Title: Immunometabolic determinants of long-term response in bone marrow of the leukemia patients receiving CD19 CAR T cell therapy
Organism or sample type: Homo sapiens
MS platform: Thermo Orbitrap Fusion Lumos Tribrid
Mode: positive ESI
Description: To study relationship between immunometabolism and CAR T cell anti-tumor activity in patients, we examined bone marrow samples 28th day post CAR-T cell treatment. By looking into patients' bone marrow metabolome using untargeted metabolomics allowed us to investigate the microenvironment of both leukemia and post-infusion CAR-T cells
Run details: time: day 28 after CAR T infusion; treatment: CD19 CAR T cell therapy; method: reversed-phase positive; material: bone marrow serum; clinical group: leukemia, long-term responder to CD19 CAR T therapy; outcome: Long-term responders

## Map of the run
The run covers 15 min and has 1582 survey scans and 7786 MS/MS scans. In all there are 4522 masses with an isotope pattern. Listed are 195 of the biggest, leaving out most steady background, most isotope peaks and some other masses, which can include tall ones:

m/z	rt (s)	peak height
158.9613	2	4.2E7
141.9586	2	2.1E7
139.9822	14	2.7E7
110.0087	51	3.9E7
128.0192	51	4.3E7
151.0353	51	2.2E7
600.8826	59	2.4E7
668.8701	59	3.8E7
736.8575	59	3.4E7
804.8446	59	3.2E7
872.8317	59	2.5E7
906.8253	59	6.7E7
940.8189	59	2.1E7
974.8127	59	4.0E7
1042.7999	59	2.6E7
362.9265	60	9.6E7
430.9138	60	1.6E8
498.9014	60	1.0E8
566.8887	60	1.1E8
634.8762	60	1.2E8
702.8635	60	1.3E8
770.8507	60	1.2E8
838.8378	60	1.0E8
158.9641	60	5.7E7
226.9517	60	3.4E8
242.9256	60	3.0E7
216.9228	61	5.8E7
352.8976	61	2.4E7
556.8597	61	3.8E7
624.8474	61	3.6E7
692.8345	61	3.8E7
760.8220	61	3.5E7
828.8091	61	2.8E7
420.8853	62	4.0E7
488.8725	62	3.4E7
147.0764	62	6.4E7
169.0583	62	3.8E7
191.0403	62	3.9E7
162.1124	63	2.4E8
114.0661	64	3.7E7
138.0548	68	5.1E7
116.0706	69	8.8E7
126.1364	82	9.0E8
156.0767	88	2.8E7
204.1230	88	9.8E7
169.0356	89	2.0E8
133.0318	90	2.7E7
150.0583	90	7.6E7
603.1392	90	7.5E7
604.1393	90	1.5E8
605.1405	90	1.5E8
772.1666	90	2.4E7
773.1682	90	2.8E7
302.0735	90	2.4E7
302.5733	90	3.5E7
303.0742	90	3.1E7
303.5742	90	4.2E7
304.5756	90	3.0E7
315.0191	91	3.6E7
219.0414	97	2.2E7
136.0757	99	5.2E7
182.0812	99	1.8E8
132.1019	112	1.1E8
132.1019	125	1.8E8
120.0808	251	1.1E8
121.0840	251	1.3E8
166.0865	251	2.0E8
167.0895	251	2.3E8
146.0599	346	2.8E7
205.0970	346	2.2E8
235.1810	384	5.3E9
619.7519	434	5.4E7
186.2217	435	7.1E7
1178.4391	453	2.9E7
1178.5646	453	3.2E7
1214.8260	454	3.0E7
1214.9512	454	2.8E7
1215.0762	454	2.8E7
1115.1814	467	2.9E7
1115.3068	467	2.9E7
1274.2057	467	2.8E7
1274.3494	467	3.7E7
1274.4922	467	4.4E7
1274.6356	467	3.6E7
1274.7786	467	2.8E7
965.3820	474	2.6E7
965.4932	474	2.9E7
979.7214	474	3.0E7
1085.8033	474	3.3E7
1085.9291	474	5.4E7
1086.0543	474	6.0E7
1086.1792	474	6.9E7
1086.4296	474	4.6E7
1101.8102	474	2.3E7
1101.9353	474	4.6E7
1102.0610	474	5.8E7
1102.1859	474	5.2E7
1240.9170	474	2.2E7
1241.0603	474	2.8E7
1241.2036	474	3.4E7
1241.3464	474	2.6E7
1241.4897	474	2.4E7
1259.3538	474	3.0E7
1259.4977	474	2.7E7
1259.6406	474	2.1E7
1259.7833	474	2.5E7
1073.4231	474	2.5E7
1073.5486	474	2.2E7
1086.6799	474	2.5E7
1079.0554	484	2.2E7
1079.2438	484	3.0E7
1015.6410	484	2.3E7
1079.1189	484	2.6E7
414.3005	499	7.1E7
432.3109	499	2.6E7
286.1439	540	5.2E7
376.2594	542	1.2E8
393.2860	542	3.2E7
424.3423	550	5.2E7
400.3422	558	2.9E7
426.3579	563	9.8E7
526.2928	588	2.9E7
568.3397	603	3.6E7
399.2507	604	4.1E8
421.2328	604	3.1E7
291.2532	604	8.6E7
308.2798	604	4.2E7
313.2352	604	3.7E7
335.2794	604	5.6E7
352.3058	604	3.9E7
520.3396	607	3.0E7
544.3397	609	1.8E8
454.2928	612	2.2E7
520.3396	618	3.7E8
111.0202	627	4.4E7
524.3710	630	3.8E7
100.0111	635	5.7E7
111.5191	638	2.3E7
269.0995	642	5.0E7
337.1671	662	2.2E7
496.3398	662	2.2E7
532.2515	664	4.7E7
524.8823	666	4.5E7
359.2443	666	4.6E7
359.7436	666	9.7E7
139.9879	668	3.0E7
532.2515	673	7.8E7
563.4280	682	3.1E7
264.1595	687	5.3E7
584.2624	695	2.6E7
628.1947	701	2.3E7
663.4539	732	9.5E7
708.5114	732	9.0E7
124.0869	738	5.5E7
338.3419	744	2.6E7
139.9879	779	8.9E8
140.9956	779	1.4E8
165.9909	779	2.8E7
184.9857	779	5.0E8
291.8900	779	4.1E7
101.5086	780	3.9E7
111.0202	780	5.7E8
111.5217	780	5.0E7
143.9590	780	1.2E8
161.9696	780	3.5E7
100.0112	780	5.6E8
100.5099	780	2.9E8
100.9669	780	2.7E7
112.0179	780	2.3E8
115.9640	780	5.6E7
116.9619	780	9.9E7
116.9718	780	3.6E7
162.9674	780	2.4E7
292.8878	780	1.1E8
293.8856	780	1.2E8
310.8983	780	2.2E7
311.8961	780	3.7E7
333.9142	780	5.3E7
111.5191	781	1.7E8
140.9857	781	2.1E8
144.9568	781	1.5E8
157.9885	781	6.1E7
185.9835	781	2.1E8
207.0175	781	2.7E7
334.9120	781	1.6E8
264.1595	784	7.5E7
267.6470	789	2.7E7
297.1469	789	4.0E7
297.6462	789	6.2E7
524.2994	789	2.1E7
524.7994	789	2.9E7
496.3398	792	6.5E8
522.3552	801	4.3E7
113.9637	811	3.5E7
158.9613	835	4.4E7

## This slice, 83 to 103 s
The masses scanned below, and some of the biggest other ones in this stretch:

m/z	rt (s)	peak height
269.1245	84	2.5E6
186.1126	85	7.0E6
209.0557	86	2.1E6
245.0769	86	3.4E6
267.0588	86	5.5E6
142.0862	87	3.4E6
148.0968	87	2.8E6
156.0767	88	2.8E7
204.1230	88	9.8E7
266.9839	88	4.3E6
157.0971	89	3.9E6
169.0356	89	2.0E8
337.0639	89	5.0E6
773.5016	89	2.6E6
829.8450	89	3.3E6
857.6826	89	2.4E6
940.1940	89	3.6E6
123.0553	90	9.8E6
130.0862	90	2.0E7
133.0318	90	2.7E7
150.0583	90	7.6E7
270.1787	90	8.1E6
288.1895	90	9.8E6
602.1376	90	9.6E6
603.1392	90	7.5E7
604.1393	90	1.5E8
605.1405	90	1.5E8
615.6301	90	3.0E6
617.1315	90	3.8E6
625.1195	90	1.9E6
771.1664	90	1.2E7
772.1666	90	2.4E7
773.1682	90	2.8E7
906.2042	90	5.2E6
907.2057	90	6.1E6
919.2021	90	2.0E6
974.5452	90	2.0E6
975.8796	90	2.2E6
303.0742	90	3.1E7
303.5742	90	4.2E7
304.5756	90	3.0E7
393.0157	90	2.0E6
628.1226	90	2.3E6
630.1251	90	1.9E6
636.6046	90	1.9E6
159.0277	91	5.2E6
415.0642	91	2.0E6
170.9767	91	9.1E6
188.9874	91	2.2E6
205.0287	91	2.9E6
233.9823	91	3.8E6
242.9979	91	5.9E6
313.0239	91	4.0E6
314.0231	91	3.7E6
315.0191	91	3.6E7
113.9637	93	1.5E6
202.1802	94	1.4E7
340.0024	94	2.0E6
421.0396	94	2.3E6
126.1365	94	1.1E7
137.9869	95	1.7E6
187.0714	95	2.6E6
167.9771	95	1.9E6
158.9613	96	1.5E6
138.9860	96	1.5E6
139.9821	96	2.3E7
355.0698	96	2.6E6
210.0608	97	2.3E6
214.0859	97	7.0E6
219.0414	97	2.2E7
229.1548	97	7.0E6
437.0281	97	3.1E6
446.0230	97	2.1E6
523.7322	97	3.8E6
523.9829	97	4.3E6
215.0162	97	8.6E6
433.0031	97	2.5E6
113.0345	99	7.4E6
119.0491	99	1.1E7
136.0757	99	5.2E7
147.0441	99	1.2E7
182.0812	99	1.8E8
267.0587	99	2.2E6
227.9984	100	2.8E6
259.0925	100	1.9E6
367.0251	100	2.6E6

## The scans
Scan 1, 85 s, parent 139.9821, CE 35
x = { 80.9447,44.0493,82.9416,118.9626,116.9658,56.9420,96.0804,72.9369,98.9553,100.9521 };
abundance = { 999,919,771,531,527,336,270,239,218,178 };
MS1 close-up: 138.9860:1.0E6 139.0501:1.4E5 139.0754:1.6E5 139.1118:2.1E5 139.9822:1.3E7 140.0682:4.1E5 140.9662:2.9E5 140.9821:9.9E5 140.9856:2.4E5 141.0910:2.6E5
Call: Reads as inorganic or metal-containing ion.

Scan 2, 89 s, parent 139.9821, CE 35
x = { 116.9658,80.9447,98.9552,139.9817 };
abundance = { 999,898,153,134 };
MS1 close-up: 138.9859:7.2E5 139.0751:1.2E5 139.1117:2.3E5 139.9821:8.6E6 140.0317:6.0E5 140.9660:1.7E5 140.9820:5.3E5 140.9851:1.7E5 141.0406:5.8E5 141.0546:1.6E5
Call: Reads as inorganic or metal-containing ion.

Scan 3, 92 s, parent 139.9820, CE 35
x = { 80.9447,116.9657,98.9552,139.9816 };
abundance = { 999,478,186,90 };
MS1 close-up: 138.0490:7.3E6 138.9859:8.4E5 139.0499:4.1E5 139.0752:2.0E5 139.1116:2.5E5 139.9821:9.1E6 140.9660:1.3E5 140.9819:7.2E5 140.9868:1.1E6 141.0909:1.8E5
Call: Reads as inorganic or metal-containing ion.

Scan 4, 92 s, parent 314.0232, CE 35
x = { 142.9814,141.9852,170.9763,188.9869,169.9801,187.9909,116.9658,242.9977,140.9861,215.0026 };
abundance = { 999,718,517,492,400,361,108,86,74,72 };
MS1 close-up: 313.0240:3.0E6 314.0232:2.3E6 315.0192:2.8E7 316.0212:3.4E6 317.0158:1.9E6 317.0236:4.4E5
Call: Reads as inorganic or metal-containing ion.

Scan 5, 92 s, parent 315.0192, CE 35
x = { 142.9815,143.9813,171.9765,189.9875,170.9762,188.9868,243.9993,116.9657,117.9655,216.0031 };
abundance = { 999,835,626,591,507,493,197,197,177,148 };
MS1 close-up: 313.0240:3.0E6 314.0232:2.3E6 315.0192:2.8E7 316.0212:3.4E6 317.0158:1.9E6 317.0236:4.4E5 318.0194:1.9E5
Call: Reads as inorganic or metal-containing ion.

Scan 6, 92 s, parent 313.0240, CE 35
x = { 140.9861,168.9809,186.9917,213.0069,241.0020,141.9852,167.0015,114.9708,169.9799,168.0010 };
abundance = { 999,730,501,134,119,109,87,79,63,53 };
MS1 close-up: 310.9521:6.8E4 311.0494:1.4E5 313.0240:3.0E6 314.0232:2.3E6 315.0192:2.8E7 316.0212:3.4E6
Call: Reads as metal adduct ion.

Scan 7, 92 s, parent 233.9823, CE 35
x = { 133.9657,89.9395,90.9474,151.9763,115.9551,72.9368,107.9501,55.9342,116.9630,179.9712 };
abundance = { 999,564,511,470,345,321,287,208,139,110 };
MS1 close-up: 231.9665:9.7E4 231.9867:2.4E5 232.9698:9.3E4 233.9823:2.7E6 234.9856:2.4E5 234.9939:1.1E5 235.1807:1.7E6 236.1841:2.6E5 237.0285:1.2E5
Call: Reads as inorganic or metal-containing ion.

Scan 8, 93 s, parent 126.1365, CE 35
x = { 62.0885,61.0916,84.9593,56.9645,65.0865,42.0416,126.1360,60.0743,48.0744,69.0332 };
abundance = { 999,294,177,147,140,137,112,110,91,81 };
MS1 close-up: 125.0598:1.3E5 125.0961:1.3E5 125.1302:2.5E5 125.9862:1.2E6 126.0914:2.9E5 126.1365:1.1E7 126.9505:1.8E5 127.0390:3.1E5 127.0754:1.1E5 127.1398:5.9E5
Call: Unknown.

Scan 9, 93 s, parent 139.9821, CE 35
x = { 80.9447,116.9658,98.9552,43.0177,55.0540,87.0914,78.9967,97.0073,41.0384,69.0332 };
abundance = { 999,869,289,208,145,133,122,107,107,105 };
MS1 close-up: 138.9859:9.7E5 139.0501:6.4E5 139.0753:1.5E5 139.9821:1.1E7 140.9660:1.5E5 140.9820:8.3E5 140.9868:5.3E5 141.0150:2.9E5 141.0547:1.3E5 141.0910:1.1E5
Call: Reads as inorganic or metal-containing ion. This scan alone may not settle the call.

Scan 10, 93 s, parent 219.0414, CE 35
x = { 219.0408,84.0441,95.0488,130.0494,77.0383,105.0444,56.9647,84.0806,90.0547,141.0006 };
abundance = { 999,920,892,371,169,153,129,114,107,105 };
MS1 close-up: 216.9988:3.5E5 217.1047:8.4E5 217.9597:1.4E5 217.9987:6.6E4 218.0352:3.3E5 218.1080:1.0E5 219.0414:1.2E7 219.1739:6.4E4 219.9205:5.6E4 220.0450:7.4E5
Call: Low-mass fragments fit 130.0494 C5H8NO3+, 105.0444 C6H5N2+, 95.0488 C6H7O+, 90.0547 C3H8NO2+, 84.0806 C5H10N+, 84.0441 C4H6NO+, 77.0383 C6H5+. Commonly read as 84.0441 (glutamate or glutamine fragment), though other structures fit.

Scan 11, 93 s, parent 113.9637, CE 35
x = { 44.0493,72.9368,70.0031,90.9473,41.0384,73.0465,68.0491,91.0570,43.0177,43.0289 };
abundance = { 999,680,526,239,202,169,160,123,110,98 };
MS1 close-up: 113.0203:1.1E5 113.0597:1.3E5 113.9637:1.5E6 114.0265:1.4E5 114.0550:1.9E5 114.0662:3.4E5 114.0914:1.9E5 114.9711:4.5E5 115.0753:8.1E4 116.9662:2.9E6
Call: Not annotated.

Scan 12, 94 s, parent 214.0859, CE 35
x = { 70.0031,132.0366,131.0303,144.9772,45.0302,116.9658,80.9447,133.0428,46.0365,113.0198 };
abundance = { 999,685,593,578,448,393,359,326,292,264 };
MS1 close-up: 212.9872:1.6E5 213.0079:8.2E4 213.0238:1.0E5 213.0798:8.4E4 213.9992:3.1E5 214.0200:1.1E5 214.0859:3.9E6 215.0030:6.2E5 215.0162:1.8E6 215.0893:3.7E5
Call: Unassigned.

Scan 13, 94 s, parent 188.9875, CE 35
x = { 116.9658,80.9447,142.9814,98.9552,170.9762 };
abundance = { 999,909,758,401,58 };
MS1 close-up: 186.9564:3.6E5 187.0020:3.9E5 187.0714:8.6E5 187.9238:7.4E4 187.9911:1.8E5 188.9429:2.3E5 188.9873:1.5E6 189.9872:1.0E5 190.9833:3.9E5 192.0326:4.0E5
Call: Reads as inorganic or metal-containing ion.

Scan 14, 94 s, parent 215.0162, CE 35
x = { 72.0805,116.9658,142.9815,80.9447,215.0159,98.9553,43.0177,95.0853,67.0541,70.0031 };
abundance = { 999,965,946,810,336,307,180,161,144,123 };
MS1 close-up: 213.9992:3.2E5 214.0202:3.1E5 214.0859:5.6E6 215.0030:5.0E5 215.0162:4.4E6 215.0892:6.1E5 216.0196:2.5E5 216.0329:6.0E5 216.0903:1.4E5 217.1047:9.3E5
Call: Ion formula C6H8NaO7+; adduct and structure open. This ion alone may not settle the call. Much of the strong signal is not assigned to this ion.

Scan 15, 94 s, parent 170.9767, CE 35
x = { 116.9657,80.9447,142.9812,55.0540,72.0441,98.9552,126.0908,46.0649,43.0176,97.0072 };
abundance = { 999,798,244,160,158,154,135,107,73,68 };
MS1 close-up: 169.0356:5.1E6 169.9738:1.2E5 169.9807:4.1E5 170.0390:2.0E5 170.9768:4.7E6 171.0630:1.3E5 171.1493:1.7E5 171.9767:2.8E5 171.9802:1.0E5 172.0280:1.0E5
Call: Precursor loses CO to 142.9812.

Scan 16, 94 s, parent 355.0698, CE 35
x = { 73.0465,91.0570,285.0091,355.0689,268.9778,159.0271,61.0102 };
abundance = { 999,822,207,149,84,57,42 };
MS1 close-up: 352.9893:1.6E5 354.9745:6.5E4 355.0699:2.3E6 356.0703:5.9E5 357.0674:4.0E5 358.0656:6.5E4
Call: Reads as siloxane background ion.

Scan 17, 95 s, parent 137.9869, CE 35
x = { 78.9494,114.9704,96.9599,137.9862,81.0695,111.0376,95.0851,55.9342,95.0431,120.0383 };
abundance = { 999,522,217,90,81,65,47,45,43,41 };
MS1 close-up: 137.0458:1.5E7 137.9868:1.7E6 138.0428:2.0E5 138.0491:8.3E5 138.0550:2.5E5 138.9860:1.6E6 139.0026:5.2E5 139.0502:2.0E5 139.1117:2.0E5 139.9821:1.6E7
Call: Reads as inorganic or metal-containing ion. This scan alone may not settle the call.

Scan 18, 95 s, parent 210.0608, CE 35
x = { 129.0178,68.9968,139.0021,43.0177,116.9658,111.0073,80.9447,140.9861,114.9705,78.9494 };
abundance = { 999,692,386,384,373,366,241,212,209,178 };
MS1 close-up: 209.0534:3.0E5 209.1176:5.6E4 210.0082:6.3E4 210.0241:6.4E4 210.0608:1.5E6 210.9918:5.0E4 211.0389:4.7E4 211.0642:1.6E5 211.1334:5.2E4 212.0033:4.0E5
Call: Likely Citric acid, O=C(O)CC(O)(CC(=O)O)C(=O)O (C6H8O7, [M+NH4]+). Class: Carboxylic acids and derivatives.
Ranked candidates for C6H8O7 [M+NH4]+:
- Citric acid, O=C(O)CC(O)(CC(=O)O)C(=O)O (0.74)
- 2-(dioxiran-3-ylmethyl)-2-hydroxybutanedioic acid, O=C(O)CC(O)(CC1OO1)C(=O)O (0.06)
- 2-[(3R)-3,5,5-trihydroxy-2-oxooxolan-3-yl]acetic acid, O=C(O)CC1(O)CC(O)(O)OC1=O (0.06)
- none of these (0.14)
Peaks:
- 129.0178 C5H5O4+
- 111.0073 C5H3O3+
- 68.9968 C3HO2+
- 43.0177 C2H3O+

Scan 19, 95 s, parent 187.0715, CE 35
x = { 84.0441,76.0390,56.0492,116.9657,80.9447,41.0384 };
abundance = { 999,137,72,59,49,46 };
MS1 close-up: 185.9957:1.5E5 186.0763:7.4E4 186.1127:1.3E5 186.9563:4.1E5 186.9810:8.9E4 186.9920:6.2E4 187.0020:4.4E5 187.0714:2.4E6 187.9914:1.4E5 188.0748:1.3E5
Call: Ion formula C7H11N2O4+; adduct and structure open. Class: Carboxylic acids and derivatives.
Ranked candidates:
- NC(CCC(=O)O)C(=O)NCC(=O)O as [M+H-H2O]+ (0.28)
- Pyroglutamylglycine, O=C(O)CNC(=O)C1CCC(O)=N1 as [M+H]+ (0.19)
- none of these (0.53)
Peaks:
- 84.0441 C4H6NO+
- 76.0390 C2H6NO2+
- 56.0492 C3H6N+
- 41.0384 C3H5+

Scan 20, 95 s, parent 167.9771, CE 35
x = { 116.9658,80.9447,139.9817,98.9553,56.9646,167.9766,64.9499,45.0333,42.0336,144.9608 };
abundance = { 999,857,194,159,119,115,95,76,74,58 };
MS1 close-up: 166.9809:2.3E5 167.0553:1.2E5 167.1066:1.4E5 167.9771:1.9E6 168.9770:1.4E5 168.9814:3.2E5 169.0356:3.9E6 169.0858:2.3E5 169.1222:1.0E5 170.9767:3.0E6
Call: Reads as inorganic or metal-containing ion.

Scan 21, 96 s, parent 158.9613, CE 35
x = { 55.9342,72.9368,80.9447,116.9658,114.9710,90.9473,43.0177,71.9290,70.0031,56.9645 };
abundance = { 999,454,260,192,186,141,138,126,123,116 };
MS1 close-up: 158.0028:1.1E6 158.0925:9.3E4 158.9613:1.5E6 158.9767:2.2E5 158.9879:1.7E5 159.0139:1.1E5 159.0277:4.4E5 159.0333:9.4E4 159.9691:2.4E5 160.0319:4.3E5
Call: Reads as salt cluster ion.

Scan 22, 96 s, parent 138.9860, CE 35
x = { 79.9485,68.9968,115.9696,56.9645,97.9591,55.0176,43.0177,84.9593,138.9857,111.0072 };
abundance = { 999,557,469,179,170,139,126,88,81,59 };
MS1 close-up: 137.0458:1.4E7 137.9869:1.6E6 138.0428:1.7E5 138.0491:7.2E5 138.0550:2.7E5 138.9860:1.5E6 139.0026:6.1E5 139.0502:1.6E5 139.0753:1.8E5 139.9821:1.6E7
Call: Reads as inorganic or metal-containing ion.

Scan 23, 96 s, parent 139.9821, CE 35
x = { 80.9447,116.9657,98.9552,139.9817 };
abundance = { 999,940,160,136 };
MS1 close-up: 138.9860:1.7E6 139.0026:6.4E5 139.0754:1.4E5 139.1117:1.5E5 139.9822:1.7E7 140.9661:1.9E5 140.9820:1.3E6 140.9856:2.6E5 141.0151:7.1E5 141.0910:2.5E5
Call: Reads as inorganic or metal-containing ion.

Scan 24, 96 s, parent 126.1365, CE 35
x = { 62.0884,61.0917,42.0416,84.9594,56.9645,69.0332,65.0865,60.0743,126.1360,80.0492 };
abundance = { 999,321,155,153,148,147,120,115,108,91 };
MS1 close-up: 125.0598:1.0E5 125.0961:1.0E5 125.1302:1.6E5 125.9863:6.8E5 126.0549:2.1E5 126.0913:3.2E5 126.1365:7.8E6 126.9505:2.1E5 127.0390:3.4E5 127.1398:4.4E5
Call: Unknown.

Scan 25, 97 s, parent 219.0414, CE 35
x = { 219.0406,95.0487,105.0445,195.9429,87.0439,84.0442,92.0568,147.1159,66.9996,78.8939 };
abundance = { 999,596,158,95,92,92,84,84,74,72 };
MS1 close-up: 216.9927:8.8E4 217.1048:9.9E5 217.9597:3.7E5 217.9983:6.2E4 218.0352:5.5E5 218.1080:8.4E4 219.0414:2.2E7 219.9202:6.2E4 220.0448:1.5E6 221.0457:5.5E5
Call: Low-mass fragments fit 105.0445 C6H5N2+, 95.0487 C6H7O+, 87.0439 C4H7O2+, 84.0442 C4H6NO+. Commonly read as 84.0442 (glutamate or glutamine fragment), though other structures fit.

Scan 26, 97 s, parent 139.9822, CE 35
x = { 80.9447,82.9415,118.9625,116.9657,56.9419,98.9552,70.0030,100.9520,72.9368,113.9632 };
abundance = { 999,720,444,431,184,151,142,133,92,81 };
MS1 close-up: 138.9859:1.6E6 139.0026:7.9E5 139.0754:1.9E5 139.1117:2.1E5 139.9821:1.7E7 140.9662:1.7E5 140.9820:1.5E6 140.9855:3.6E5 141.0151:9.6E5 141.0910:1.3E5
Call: Reads as inorganic or metal-containing ion.

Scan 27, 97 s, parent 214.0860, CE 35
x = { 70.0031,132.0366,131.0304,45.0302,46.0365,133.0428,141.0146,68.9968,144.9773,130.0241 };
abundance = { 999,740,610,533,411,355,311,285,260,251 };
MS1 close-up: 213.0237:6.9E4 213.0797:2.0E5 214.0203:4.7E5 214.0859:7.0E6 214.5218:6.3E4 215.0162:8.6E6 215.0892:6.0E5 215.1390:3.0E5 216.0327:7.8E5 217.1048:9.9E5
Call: Not annotated.

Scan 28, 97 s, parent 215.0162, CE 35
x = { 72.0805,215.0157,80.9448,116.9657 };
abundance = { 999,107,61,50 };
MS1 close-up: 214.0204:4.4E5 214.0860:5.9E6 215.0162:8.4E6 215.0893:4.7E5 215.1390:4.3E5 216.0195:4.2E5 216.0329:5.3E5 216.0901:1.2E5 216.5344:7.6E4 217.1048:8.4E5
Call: Appears at about the same time as scan 18, and the two masses fit one molecule, C6H8O7, as [M+NH4]+ there and [M+Na]+ here. So this ion is probably C6H8NaO7+.

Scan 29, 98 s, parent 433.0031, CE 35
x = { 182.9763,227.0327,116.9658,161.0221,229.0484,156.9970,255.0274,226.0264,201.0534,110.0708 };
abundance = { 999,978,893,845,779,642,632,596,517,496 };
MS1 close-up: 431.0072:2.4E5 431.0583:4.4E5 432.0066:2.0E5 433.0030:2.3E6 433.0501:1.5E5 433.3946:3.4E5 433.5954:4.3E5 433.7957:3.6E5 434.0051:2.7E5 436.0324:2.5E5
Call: Low-mass fragments fit 110.0708 C5H8N3+. Commonly read as 110.0708 (histidine immonium), though other structures fit.

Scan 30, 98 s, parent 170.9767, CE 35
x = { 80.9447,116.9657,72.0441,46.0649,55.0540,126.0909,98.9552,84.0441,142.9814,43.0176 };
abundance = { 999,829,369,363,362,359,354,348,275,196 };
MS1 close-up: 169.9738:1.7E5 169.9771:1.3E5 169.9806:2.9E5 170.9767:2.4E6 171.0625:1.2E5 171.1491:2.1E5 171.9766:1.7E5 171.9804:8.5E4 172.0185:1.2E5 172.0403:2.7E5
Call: Precursor loses CO to 142.9814.

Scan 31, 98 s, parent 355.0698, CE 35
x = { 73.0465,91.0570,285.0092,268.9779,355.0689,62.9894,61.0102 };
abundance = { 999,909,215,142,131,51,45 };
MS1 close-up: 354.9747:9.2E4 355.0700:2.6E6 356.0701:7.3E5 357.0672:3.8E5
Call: Reads as siloxane background ion.

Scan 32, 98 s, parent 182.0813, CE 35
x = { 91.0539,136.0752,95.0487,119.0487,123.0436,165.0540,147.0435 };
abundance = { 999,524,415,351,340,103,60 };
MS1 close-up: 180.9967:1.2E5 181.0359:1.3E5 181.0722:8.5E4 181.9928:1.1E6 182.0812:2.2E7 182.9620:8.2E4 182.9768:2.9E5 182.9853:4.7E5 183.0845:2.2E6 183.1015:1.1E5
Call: Neutral formula C9H11NO3 ([M+H]+); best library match Tyrosine, SMILES c1cc(O)ccc1CC(N)C(=O)O. (Carboxylic acids and derivatives).
Peaks:
- 165.0540 C9H9O3+ loss of NH3
- 147.0435 C9H7O2+ loss of H2O + NH3
- 136.0752 C8H10NO+ tyrosine immonium
- 123.0436 C7H7O2+ loss of C2H5NO
- 119.0487 C8H7O+ loss of CH5NO2
- 95.0487 C6H7O+ (*c1ccc(O)cc1)
- 91.0539 C7H7+ benzyl/tropylium

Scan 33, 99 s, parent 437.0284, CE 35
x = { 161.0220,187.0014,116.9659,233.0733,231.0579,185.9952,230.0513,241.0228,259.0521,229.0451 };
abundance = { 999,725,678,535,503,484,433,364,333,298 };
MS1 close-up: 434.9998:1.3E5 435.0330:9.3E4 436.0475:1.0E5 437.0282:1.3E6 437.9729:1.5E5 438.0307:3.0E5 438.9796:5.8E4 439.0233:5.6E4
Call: Unknown.

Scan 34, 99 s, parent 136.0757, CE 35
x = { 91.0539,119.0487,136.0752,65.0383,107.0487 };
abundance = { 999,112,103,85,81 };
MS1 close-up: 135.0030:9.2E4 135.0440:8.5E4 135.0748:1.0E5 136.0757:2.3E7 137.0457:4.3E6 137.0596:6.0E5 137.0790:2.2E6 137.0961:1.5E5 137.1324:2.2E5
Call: Comes out with scan 32, whose fragments include this mass, so it may be a piece broken off in the ion source. From this scan alone: Ion formula C8H10NO+; adduct and structure open. Class: Phenols. May be an in-source fragment.
Peaks:
- 136.0752 precursor
- 119.0487 C8H7O+ loss of NH3
- 107.0487 C7H7O+ loss of CH3N
- 91.0539 C7H7+ loss of CH3NO
- 65.0383 C5H5+ loss of C3H5NO

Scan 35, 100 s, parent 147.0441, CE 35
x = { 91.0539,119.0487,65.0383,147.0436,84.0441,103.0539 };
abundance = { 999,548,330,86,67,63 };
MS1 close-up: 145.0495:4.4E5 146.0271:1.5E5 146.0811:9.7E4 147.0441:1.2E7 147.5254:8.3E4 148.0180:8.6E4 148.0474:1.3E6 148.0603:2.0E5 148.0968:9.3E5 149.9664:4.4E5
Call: Ion formula C9H7O2+; adduct and structure open. May be an in-source fragment.
Peaks:
- 147.0436 precursor
- 119.0487 C8H7O+ loss of CO
- 103.0539 C8H7+ loss of CO2
- 91.0539 C7H7+ loss of C2O2
- 65.0383 C5H5+ loss of C4H2O2

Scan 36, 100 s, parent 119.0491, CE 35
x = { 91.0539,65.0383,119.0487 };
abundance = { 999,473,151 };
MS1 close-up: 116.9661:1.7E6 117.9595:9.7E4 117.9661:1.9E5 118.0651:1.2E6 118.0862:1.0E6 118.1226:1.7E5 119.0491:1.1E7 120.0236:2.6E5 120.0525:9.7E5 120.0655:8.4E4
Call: Appears at about the same time as scan 32, whose fragments include this mass, so it may be a piece broken off in the ion source. From this scan alone: Ion formula C8H7O+; adduct and structure open.
Peaks:
- 119.0487 precursor
- 91.0539 C7H7+ loss of CO
- 65.0383 C5H5+ loss of C3H2O

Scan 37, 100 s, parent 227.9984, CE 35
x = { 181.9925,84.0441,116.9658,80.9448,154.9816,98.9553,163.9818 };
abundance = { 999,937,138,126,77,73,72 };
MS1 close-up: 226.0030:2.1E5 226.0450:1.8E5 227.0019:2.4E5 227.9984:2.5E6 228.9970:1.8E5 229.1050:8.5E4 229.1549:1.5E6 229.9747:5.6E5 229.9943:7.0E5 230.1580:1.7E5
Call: Precursor loses CH2O2 to 181.9925.

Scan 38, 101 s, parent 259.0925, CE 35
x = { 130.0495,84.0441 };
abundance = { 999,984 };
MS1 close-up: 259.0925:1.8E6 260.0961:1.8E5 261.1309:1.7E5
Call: Ion formula C10H15N2O6+; adduct and structure open. Class: Carboxylic acids and derivatives.
Peaks:
- 130.0495 C5H8NO3+
- 84.0441 C4H6NO+

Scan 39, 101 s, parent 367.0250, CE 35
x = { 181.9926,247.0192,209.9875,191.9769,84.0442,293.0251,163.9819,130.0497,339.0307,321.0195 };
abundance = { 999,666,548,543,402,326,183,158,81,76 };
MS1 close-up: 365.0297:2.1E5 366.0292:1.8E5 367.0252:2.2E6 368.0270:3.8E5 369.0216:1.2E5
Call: Candidate ion formulas, none certain: C10H11N2O13+ 0.69. If right, neutral C10H10N2O13, [M+H]+. If C10H11N2O13+: assigned ions: 321.0195 C9H9N2O11+, 293.0251 C8H9N2O10+, 247.0192 C7H7N2O8+, 209.9875 C4H4NO9+, 191.9769 C4H2NO8+, 181.9926 C3H4NO8+, 163.9819 C3H2NO7+, 130.0497 C5H8NO3+, 84.0442 C4H6NO+.

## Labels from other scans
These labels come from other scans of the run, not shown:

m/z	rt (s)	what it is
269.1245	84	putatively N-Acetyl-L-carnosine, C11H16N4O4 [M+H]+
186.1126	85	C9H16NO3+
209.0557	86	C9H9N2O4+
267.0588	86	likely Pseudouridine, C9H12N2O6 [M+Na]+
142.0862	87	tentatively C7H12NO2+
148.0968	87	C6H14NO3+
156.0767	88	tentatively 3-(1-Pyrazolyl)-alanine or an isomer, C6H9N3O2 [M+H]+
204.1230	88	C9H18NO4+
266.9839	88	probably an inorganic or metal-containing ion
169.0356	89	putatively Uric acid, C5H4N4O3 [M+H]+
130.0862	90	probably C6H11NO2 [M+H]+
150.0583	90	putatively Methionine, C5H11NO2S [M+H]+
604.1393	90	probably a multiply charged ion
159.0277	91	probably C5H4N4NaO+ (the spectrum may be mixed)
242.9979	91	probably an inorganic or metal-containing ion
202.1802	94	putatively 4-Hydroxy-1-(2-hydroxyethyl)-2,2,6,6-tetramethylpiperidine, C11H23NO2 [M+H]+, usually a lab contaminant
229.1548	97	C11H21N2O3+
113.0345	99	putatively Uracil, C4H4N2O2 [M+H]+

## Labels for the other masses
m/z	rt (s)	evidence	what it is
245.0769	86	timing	probably [M+H]+ of the molecule that gives 267.0588 (likely Pseudouridine)
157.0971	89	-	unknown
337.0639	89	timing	probably [2M+H]+ of the molecule that gives 169.0356 (putatively Uric acid)
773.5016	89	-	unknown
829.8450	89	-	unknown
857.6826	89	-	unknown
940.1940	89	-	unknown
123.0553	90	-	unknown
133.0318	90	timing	probably [M+H-NH3]+ of the molecule that gives 150.0583 (putatively Methionine)
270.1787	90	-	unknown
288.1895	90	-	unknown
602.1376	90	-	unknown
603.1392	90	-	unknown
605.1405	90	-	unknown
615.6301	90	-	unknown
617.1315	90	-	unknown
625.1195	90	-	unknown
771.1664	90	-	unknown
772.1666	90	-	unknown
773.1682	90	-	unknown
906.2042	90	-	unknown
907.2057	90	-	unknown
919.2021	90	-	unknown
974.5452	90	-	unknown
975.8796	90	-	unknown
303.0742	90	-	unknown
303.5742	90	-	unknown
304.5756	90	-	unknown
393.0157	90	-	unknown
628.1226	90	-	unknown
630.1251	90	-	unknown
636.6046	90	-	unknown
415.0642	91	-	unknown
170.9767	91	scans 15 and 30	unknown
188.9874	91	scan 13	probably an inorganic or metal-containing ion
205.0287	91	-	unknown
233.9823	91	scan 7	probably an inorganic or metal-containing ion
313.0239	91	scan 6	probably a metal adduct ion
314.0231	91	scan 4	probably an inorganic or metal-containing ion
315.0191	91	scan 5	probably an inorganic or metal-containing ion
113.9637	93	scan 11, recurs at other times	unknown (perhaps background, or a peak's tail)
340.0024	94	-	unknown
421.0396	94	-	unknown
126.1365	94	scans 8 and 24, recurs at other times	unknown (perhaps background, or a peak's tail)
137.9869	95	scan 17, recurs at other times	probably an inorganic or metal-containing ion (perhaps background, or a peak's tail)
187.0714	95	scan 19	C7H11N2O4+
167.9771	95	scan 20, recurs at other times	probably an inorganic or metal-containing ion (perhaps background, or a peak's tail)
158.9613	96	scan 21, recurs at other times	probably a salt cluster ion (perhaps background, or a peak's tail)
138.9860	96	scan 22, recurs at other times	probably an inorganic or metal-containing ion (perhaps background, or a peak's tail)
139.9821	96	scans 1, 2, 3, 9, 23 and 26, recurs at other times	probably an inorganic or metal-containing ion (perhaps background, or a peak's tail)
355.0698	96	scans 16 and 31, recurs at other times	probably a siloxane background ion (perhaps background, or a peak's tail)
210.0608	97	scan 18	likely Citric acid, C6H8O7 [M+NH4]+
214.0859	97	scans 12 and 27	unknown
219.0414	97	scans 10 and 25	unknown
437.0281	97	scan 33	unknown
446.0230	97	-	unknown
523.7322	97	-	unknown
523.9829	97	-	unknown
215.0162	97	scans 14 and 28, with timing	probably [M+Na]+ of the molecule that gives 210.0608 (likely Citric acid)
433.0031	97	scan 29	unknown
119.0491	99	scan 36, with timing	C8H7O+, probably an in-source fragment of the molecule that gives 182.0812 (putatively Tyrosine)
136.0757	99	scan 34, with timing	C8H10NO+, probably an in-source fragment of the molecule that gives 182.0812 (putatively Tyrosine)
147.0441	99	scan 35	C9H7O2+
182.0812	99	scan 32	putatively Tyrosine, C9H11NO3 [M+H]+
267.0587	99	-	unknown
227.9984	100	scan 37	unknown
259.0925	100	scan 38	C10H15N2O6+
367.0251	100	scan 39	unknown

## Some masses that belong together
- At 86 s, 2 masses probably come from one molecule, likely Pseudouridine (C9H12N2O6): 267.0588 [M+Na]+ and 245.0769 [M+H]+.
- At 89 s, 2 masses probably come from one molecule, putatively Uric acid (C5H4N4O3): 169.0356 [M+H]+ and 337.0639 [2M+H]+.
- At 90 s, 2 masses probably come from one molecule, putatively Methionine (C5H11NO2S): 150.0583 [M+H]+ and 133.0318 [M+H-NH3]+.
- At 97 s, 2 masses probably come from one molecule, likely Citric acid (C6H8O7): 210.0608 [M+NH4]+ and 215.0162 [M+Na]+.
- At 99 s, 3 masses probably come from one molecule, putatively Tyrosine (C9H11NO3): 182.0812 [M+H]+, 119.0491 fragment and 136.0757 fragment.